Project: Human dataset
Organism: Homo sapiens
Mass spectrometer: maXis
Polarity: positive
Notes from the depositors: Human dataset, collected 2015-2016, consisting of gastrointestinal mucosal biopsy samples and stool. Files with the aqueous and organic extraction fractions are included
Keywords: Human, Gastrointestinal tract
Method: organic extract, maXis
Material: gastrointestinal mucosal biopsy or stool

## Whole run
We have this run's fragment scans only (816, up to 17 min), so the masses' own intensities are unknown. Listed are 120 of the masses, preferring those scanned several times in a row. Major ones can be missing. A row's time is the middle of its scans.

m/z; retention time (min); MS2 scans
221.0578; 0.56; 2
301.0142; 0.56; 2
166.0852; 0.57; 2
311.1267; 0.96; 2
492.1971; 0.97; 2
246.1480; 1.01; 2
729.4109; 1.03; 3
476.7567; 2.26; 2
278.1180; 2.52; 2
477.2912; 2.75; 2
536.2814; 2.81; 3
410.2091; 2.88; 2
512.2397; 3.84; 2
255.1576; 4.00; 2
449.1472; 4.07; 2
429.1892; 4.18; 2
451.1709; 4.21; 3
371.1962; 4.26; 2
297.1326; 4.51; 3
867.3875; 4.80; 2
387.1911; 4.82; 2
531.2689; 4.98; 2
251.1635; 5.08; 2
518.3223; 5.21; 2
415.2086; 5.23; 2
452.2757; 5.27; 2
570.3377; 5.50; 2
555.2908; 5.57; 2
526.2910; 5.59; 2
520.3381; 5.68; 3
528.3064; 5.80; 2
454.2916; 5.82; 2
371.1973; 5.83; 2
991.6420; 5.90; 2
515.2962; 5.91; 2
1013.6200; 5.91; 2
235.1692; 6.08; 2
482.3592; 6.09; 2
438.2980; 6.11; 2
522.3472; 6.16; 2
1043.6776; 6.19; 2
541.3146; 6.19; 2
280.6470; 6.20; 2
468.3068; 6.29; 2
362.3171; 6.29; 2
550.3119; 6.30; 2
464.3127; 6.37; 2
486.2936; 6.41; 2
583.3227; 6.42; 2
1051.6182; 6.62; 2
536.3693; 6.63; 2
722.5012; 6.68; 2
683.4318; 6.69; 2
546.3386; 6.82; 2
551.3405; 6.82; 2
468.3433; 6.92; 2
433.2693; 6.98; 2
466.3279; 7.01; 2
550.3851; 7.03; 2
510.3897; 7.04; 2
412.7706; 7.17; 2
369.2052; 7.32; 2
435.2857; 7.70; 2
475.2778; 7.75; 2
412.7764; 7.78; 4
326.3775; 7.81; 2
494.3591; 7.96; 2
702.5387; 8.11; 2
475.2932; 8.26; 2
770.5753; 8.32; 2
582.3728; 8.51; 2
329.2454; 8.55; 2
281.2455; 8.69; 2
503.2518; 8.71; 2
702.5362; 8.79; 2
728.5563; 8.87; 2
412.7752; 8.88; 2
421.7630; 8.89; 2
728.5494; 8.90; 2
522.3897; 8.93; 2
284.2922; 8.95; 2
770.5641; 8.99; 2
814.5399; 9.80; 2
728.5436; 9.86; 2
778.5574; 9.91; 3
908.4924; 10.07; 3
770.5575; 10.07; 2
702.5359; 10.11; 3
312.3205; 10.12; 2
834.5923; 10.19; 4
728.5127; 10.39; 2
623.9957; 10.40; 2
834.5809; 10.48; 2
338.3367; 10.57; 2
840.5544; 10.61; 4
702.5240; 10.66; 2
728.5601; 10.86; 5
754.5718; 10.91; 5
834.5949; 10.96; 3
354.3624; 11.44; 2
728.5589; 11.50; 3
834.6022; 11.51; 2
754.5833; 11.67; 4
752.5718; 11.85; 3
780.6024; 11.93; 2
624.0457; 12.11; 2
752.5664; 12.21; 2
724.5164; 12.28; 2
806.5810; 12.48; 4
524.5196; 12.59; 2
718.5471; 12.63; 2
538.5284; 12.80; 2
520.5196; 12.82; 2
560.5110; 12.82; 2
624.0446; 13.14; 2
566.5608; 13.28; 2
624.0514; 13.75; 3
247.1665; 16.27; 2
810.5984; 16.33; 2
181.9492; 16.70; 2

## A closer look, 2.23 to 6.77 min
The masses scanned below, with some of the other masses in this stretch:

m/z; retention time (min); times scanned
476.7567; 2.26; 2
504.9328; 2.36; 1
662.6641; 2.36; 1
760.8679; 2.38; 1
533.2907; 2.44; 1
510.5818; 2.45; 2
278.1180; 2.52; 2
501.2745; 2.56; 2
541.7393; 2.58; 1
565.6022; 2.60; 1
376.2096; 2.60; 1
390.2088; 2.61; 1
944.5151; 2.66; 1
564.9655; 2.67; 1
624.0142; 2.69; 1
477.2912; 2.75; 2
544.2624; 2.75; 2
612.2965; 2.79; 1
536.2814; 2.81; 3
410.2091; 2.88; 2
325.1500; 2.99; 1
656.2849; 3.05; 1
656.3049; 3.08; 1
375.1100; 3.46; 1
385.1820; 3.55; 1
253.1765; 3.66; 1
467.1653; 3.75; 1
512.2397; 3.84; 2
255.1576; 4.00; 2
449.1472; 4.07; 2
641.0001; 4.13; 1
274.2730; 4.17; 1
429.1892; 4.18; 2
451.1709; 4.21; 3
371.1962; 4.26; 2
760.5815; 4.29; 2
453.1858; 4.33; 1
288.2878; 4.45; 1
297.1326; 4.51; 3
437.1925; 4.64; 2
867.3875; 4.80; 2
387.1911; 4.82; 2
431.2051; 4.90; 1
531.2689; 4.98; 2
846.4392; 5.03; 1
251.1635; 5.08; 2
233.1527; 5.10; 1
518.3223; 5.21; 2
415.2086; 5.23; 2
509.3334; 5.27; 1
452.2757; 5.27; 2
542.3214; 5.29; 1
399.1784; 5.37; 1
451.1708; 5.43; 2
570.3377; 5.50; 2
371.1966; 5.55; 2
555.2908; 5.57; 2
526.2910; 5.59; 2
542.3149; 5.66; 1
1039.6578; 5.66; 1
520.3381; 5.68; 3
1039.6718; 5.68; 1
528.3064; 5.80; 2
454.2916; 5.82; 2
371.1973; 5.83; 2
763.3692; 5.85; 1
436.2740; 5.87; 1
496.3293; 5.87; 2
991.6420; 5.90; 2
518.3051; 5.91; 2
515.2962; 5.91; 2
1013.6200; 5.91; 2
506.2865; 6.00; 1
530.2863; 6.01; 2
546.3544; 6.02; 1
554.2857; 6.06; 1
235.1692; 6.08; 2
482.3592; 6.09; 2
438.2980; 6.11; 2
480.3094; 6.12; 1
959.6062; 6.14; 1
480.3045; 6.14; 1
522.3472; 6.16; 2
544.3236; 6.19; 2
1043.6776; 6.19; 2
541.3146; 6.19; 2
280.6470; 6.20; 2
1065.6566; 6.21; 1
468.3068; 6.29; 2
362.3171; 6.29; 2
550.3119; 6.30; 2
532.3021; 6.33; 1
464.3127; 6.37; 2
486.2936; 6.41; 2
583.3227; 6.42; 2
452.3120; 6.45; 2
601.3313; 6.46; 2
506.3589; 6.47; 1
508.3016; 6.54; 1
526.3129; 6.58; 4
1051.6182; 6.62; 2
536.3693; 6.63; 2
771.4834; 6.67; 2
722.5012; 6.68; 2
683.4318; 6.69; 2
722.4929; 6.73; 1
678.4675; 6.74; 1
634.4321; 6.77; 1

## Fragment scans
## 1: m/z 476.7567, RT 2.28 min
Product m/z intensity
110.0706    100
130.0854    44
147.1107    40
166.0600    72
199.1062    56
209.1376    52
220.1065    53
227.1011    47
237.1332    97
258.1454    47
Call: Low-mass fragments fit 147.1107 C6H15N2O2+. No confident formula. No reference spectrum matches.

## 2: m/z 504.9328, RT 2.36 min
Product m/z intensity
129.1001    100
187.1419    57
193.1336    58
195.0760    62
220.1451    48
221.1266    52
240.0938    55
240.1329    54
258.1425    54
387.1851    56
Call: No confident formula. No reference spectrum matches.

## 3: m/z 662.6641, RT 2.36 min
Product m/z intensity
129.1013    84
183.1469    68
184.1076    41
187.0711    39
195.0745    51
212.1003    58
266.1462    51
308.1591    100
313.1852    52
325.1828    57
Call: No confident formula. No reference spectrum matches.

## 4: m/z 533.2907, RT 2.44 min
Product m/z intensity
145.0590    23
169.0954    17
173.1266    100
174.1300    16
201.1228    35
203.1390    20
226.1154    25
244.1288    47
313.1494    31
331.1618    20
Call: Assigned product ions: 244.1288 C10H18N3O4+, 173.1266 C8H17N2O2+. C22H41N6O9+; most likely C22H40N6O9 as [M+H]+. No structure assigned.

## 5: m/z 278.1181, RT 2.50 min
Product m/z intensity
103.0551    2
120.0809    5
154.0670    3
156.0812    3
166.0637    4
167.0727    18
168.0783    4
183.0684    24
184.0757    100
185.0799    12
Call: Assigned ions: 166.0637 C12H8N+, 156.0812 C11H10N+. [M+H]+ of C18H15NO2; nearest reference Oc1ccc(C(c2ccc(O)cc2)c2ccccn2)cc1, or a close isomer.

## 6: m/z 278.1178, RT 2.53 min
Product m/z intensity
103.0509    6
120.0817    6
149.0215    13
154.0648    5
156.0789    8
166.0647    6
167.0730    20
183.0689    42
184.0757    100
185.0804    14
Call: Ranked ion formulas (unconfirmed): C15H17FNO3+ 0.10. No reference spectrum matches.

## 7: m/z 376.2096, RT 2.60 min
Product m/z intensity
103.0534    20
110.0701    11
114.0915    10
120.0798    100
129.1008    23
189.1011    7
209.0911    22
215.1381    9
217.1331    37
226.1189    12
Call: Low-mass fragments fit 120.0798 C8H10N+, 114.0915 C6H12NO+, 103.0534 C8H7+. No confident formula. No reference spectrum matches.

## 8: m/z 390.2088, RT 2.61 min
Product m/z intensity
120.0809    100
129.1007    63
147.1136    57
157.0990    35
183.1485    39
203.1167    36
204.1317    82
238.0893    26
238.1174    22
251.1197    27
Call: Low-mass fragments fit 120.0809 C8H10N+. No confident formula. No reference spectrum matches.

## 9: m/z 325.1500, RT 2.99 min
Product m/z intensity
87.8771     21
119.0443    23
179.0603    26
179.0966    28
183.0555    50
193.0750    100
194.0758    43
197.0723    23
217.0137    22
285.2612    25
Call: No confident formula. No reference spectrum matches.

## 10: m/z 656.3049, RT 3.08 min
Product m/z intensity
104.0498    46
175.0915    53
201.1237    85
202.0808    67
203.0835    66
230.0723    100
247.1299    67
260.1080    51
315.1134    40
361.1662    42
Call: Low-mass fragments fit 104.0498 C7H6N+. No confident formula. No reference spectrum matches.

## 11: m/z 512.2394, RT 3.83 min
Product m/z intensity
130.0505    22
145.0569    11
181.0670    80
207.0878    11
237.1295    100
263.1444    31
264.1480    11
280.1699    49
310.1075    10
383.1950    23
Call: Assigned product ions: 263.1444 C16H23OS+, 237.1295 C14H21OS+, 181.0670 C10H13OS+. C24H38N3O7S+; most likely C24H37N3O7S as [M+H]+. No structure assigned. Likely class: Carboxylic acids and derivatives.
Structure candidates for C24H37N3O7S [M+H]+, most likely first:
  CC(C)(C)c1cc(SCC(NC(=O)CCC(N)C(=O)O)C(=O)NCC(=O)O)cc(C(C)(C)C)c1O (in silico) (0.23)
  other (0.77)

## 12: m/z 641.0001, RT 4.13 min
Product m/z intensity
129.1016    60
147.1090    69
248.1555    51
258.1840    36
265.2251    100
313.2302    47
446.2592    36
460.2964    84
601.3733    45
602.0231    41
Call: No confident formula. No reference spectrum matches.

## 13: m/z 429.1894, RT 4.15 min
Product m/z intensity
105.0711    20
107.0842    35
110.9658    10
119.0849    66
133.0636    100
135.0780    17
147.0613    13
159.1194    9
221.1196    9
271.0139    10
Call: Assigned ions: 133.0636 C9H9O+, 119.0849 C9H11+, 107.0842 C8H11+. Ion formula C24H29O7+; adduct and structure open.

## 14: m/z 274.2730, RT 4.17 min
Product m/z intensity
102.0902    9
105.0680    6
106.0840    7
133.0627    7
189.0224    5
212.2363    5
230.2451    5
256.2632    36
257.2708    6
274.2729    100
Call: Fragments: 256.2632 C16H34NO+, 230.2451 C14H32NO+, 212.2363 C14H30N+, 102.0902 C5H12NO+. Ion formula C16H36NO2+; adduct and structure open.
Structure candidates for C16H32O2 [M+NH4]+, most likely first:
  Palmitic acid, CCCCCCCCCCCCCCCC(=O)O (0.26)
  other (0.74)

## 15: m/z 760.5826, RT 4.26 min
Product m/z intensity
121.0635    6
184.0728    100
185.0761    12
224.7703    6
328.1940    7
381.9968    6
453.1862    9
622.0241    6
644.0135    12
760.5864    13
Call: Fragments are those of a phosphatidylcholine. Mass fits PC 34:1, C42H82NO8P, as [M+H]+.

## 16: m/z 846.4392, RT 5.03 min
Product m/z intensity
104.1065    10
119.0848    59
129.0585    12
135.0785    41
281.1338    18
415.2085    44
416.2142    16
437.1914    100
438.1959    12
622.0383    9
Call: Low-mass fragments fit 119.0848 C9H11+, 104.1065 C5H14NO+. No confident formula. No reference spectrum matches.

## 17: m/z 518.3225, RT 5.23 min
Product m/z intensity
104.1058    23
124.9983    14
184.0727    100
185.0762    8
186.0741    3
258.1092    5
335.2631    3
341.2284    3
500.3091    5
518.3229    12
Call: Peaks explained: 500.3091 C26H47NO6P+, 124.9983 C2H6O4P+, 104.1058 C5H14NO+. Lipid: LPC 18:3 (C26H48NO7P, [M+H]+). The chain is known only by its carbons and double bonds.

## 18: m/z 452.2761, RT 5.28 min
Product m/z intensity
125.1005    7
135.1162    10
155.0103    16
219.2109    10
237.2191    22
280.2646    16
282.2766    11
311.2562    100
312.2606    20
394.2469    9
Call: Fragments: 311.2562 C19H35O3+, 237.2191 C16H29O+. Level 3: LPE 16:1 | C21H42NO7P | [M+H]+. Double-bond position and branching are not determined.

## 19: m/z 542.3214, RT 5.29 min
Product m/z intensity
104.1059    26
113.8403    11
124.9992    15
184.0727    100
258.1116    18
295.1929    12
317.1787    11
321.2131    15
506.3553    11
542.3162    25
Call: Peaks explained: 258.1116 C15H16NO3+, 124.9992 C2H6O4P+, 104.1059 C5H14NO+. Lipid: LPC 20:5 (C28H48NO7P, [M+H]+).

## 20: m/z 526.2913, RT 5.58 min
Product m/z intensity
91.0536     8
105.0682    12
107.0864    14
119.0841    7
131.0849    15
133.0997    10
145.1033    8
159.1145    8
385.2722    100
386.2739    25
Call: Fragments: 133.0997 C10H13+, 131.0849 C10H11+, 105.0682 C8H9+. LPE 22:6, C27H44NO7P, [M+H]+; lysophosphatidylethanolamine by its class-specific fragments.

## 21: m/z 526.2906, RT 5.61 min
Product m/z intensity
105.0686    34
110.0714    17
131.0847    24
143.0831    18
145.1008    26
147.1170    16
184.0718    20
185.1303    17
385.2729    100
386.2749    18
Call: Assigned ions: 385.2729 C25H37O3+, 105.0686 C8H9+. Ion formula C27H45NO7P+; adduct and structure open. Likely class: Glycerophospholipids.

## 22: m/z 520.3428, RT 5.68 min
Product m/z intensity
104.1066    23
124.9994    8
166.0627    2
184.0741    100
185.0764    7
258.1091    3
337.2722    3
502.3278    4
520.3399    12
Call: Peaks explained: 124.9994 C2H6O4P+, 104.1066 C5H14NO+. Ion formula C26H51NO7P+; adduct and structure open. Likely class: Glycerophospholipids.

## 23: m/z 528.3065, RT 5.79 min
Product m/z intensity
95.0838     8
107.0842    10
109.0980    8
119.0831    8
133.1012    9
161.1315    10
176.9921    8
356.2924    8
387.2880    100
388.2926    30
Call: Peaks explained: 387.2880 C25H39O3+, 356.2924 C24H38NO+, 161.1315 C12H17+, 133.1012 C10H13+, 107.0842 C8H11+, 95.0838 C7H11+. lysophosphatidylethanolamine; LPE 22:5; C27H46NO7P; [M+H]+. Double-bond position and branching are not determined.

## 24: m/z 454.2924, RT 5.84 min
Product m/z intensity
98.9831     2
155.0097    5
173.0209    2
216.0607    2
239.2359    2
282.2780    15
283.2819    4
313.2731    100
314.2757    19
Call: LPE 16:0, C21H44NO7P, [M+H]+; lysophosphatidylethanolamine by its class-specific fragments.

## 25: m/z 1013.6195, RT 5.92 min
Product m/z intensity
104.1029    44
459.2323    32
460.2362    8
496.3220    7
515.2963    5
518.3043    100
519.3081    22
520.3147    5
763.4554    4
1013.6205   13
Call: No confident formula. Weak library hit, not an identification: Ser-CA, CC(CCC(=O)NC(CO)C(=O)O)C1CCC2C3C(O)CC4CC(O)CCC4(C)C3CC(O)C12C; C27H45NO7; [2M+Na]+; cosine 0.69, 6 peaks.

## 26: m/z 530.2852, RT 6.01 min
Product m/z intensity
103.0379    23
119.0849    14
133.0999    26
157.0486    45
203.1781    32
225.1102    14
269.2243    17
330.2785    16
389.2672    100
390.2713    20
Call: Fragment formulas: 389.2672 C24H37O4+, 203.1781 C15H23+, 157.0486 C7H9O4+, 133.0999 C10H13+. C26H45NO8P+; most likely C26H44NO8P as [M+H]+. No structure assigned. Likely class: Glycerophospholipids.
Structure candidates for C26H44NO8P [M+H]+, most likely first:
  CCCCCC=CCC=CCC=CCC=CCCCC(=O)OCC(COP(=O)(O)OCCN)OC=O (in silico) (0.07)
  CCCCCC=CCC=CCC=CCC=CCCCC(=O)OC(COC=O)COP(=O)(O)OCCN (in silico) (0.06)
  other (0.87)

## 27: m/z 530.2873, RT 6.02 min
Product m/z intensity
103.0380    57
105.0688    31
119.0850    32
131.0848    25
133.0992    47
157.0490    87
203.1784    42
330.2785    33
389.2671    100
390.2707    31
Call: C26H45NO8P+; most likely C26H44NO8P as [M+H]+. No structure assigned.
Structure candidates for C26H44NO8P [M+H]+, most likely first:
  CCCCCC=CCC=CCC=CCC=CCCCC(=O)OCC(COP(=O)(O)OCCN)OC=O (in silico) (0.07)
  CCCCCC=CCC=CCC=CCC=CCCCC(=O)OC(COC=O)COP(=O)(O)OCCN (in silico) (0.06)
  other (0.87)

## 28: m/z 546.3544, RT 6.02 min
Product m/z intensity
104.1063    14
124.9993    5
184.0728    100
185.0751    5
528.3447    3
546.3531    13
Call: Peaks explained: 124.9993 C2H6O4P+, 104.1063 C5H14NO+. Lipid: LPC 20:3 (C28H52NO7P, [M+H]+). Double-bond position and branching are not determined.

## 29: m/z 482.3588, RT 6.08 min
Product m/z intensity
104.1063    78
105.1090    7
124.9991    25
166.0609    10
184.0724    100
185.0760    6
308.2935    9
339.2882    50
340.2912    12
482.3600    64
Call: [M+H]+ of C24H52NO6P. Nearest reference: LPC O-16:0; the fit is partial. Class: ether lysophosphatidylcholine.

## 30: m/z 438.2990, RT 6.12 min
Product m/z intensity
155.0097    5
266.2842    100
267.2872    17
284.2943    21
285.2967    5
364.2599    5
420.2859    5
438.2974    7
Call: Assigned product ions: 364.2599 C18H39NO4P+, 284.2943 C18H38NO+, 266.2842 C18H36N+, 155.0097 C3H8O5P+. C21H44NO6P, seen as [M+H]+: LPE O-16:1.

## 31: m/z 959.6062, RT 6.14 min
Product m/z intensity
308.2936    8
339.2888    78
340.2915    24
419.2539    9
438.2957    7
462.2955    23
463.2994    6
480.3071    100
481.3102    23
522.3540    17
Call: Ion formula C46H93N2O14P2+; adduct and structure open. Likely class: Glycerophospholipids.

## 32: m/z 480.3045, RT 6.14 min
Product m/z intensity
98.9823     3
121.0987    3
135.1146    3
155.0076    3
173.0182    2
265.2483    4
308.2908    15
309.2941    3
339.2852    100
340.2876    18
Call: Assigned product ions: 339.2852 C21H39O3+, 308.2908 C20H38NO+. LPE 18:1, C23H46NO7P, [M+H]+; lysophosphatidylethanolamine by its class-specific fragments.

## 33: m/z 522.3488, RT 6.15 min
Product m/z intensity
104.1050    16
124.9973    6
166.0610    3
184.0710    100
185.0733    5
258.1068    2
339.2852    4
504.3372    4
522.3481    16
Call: Ion formula C26H53NO7P+; adduct and structure open. Likely class: Glycerophospholipids.

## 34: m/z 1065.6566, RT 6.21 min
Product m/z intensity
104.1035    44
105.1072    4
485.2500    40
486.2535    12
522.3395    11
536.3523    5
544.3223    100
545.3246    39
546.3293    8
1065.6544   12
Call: No confident formula. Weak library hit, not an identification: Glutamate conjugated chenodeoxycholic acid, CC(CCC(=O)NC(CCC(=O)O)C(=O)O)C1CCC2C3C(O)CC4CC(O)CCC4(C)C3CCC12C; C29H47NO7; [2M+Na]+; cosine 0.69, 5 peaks.

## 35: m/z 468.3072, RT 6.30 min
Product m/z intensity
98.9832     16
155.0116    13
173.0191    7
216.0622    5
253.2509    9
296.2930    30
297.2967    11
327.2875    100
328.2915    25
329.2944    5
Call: Peaks explained: 327.2875 C20H39O3+, 296.2930 C19H38NO+. [M+H]+ of LPE 17:0, C22H46NO7P (rule-based lipid annotation).

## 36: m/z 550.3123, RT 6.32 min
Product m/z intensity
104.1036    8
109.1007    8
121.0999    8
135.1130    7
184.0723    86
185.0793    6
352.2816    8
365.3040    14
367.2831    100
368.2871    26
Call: Fragment formulas: 367.2831 C22H39O4+, 365.3040 C23H41O3+, 352.2816 C21H38NO3+, 109.1007 C8H13+. C26H49NO9P+; most likely C26H48NO9P as [M+H]+. No structure assigned. Likely class: Glycerophospholipids.

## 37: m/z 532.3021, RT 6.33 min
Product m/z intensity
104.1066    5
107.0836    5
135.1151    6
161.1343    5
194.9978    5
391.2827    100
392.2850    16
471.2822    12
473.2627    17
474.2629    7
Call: Assigned product ions: 473.2627 C24H42O7P+, 471.2822 C25H44O6P+, 391.2827 C24H39O4+. Ion formula C26H47NO8P+; adduct and structure open. Likely class: Glycerophospholipids.

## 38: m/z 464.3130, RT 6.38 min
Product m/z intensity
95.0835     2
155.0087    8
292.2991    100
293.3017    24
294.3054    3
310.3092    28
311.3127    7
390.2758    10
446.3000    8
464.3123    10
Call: Assigned ions: 446.3000 C23H45NO5P+, 390.2758 C20H41NO4P+, 310.3092 C20H40NO+, 292.2991 C20H38N+. [M+H]+ of LPE O-18:2, C23H46NO6P; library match, given at the level the spectrum supports. Class: ether lysophosphatidylethanolamine.

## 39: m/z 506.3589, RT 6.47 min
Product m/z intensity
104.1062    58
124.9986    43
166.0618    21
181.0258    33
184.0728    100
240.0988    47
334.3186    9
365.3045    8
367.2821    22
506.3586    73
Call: Assigned product ions: 365.3045 C23H41O3+, 181.0258 C5H10O5P+, 166.0618 C5H13NO3P+, 124.9986 C2H6O4P+, 104.1062 C5H14NO+. [M+H]+ of LPC O-18:2, C26H52NO6P.

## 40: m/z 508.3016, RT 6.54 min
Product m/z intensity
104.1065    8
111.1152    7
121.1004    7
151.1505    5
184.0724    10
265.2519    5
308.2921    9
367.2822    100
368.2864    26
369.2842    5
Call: Assigned ions: 367.2822 C22H39O4+, 308.2921 C20H38NO+. Ion formula C24H47NO8P+; adduct and structure open.

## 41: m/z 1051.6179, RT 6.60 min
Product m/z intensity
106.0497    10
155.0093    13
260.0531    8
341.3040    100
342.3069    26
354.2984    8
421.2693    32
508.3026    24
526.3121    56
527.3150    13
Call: Assigned product ions: 354.2984 C21H40NO3+, 155.0093 C3H8O5P+, 106.0497 C3H8NO3+. Ion formula C48H97N2O18P2+; adduct and structure open. Likely class: Glycerophospholipids.

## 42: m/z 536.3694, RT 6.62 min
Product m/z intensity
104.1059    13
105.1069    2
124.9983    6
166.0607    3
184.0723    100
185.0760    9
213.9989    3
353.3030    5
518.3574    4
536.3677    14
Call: Fragments: 353.3030 C22H41O3+, 124.9983 C2H6O4P+, 104.1059 C5H14NO+. [M+H]+ of LPC 19:1, C27H54NO7P (rule-based lipid annotation).

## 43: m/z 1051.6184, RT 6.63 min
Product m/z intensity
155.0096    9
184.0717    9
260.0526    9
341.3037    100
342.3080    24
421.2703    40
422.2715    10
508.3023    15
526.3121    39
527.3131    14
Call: Ion formula C48H97N2O18P2+; adduct and structure open. Likely class: Glycerophospholipids.

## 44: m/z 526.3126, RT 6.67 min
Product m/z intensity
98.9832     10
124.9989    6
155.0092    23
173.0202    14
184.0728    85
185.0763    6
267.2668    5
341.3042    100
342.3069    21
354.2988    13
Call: Assigned product ions: 354.2988 C21H40NO3+, 341.3042 C21H41O3+, 173.0202 C3H10O6P+, 155.0092 C3H8O5P+. [M+H]+ of LPS 18:0, C24H48NO9P.

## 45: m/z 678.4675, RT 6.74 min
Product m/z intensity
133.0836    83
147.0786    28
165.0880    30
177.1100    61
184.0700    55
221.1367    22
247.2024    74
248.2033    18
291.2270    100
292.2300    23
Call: No confident formula. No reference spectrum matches.

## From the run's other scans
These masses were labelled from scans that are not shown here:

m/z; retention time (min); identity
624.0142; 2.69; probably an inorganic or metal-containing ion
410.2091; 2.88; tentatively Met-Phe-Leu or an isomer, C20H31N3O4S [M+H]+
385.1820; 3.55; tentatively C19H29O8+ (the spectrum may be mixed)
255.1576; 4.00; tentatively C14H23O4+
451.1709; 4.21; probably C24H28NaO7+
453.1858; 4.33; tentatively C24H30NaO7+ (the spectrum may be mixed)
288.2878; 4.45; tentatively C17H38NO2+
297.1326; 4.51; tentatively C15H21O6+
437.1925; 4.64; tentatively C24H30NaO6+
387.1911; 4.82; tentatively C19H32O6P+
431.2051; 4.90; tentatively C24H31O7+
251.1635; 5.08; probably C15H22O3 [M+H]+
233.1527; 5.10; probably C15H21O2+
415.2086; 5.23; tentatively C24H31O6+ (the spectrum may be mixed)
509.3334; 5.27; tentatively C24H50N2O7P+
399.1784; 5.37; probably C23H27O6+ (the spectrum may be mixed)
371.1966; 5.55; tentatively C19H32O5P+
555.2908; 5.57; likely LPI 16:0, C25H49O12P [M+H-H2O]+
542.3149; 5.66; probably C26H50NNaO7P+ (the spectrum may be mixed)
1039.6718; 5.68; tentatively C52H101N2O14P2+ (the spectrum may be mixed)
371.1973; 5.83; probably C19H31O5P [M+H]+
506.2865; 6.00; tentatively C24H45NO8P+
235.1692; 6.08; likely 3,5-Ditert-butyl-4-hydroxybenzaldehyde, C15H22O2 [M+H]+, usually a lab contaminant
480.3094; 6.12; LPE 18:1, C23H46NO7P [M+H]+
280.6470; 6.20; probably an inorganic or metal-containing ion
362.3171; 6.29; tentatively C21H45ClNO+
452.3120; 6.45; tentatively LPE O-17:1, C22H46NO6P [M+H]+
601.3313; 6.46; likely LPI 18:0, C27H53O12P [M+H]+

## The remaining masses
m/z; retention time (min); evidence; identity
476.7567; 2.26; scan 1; no label
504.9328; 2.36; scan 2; no label
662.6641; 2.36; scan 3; no label
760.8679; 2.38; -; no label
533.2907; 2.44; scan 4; probably C22H40N6O9 [M+H]+
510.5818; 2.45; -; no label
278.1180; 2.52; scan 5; tentatively Oc1ccc(C(c2ccc(O)cc2)c2ccccn2)cc1 or an isomer, C18H15NO2 [M+H]+
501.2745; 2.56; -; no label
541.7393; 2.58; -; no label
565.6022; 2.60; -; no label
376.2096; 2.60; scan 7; no label
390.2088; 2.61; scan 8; no label
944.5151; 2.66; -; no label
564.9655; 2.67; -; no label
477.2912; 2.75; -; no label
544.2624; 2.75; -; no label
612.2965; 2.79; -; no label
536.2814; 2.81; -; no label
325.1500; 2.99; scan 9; no label
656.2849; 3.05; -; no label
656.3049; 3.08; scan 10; no label
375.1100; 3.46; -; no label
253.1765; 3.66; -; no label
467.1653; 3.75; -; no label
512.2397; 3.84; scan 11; probably C24H37N3O7S [M+H]+
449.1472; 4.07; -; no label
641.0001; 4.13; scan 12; no label
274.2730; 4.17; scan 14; C16H36NO2+
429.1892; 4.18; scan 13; C24H29O7+
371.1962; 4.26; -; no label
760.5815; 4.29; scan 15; PC 34:1, C42H82NO8P [M+H]+
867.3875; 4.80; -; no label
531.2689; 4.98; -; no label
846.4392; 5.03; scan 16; no label
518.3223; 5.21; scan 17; LPC 18:3, C26H48NO7P [M+H]+
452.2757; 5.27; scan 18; LPE 16:1, C21H42NO7P [M+H]+
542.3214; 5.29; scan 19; LPC 20:5, C28H48NO7P [M+H]+
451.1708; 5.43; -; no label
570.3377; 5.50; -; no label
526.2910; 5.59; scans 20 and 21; LPE 22:6, C27H44NO7P [M+H]+
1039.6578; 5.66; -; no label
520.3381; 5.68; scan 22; C26H51NO7P+
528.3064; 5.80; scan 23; LPE 22:5, C27H46NO7P [M+H]+
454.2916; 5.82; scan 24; LPE 16:0, C21H44NO7P [M+H]+
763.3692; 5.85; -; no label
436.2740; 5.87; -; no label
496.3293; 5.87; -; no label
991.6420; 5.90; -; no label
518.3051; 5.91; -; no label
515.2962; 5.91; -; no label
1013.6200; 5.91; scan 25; no label
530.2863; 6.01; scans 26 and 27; probably C26H44NO8P [M+H]+
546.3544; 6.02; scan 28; LPC 20:3, C28H52NO7P [M+H]+
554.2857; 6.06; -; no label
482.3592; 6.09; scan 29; tentatively LPC O-16:0 or an isomer, C24H52NO6P [M+H]+
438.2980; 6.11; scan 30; putatively LPE O-16:1, C21H44NO6P [M+H]+
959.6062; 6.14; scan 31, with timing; probably [2M+H]+ of the molecule that gives 480.3045 (LPE 18:1)
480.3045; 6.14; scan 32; LPE 18:1, C23H46NO7P [M+H]+
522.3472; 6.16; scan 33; C26H53NO7P+
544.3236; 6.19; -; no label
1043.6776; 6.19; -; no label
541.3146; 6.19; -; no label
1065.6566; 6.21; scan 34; no label
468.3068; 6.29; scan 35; LPE 17:0, C22H46NO7P [M+H]+
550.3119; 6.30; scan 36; probably C26H48NO9P [M+H]+
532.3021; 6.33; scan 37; C26H47NO8P+
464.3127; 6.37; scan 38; putatively LPE O-18:2, C23H46NO6P [M+H]+
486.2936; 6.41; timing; probably [M+Na]+ of the molecule that gives 464.3127 (putatively LPE O-18:2)
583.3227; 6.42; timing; probably [M+H-H2O]+ of the molecule that gives 601.3313 (likely LPI 18:0)
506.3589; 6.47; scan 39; LPC O-18:2, C26H52NO6P [M+H]+
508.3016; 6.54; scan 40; C24H47NO8P+
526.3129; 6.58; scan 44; LPS 18:0, C24H48NO9P [M+H]+
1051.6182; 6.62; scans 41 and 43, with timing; probably [2M+H]+ of the molecule that gives 526.3129 (LPS 18:0)
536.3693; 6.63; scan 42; LPC 19:1, C27H54NO7P [M+H]+
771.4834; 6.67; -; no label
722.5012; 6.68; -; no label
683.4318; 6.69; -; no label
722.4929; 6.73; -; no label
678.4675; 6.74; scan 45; no label
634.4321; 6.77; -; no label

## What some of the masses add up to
- At 6.14 min, 2 masses probably come from one molecule, LPE 18:1 (C23H46NO7P): 480.3045 [M+H]+ and 959.6062 [2M+H]+.
- At 6.37 min, 2 masses probably come from one molecule, putatively LPE O-18:2 (C23H46NO6P): 464.3127 [M+H]+ and 486.2936 [M+Na]+.
- At 6.46 min, 2 masses probably come from one molecule, likely LPI 18:0 (C27H53O12P): 601.3313 [M+H]+ and 583.3227 [M+H-H2O]+.
- At 6.58 min, 2 masses probably come from one molecule, LPS 18:0 (C24H48NO9P): 526.3129 [M+H]+ and 1051.6182 [2M+H]+.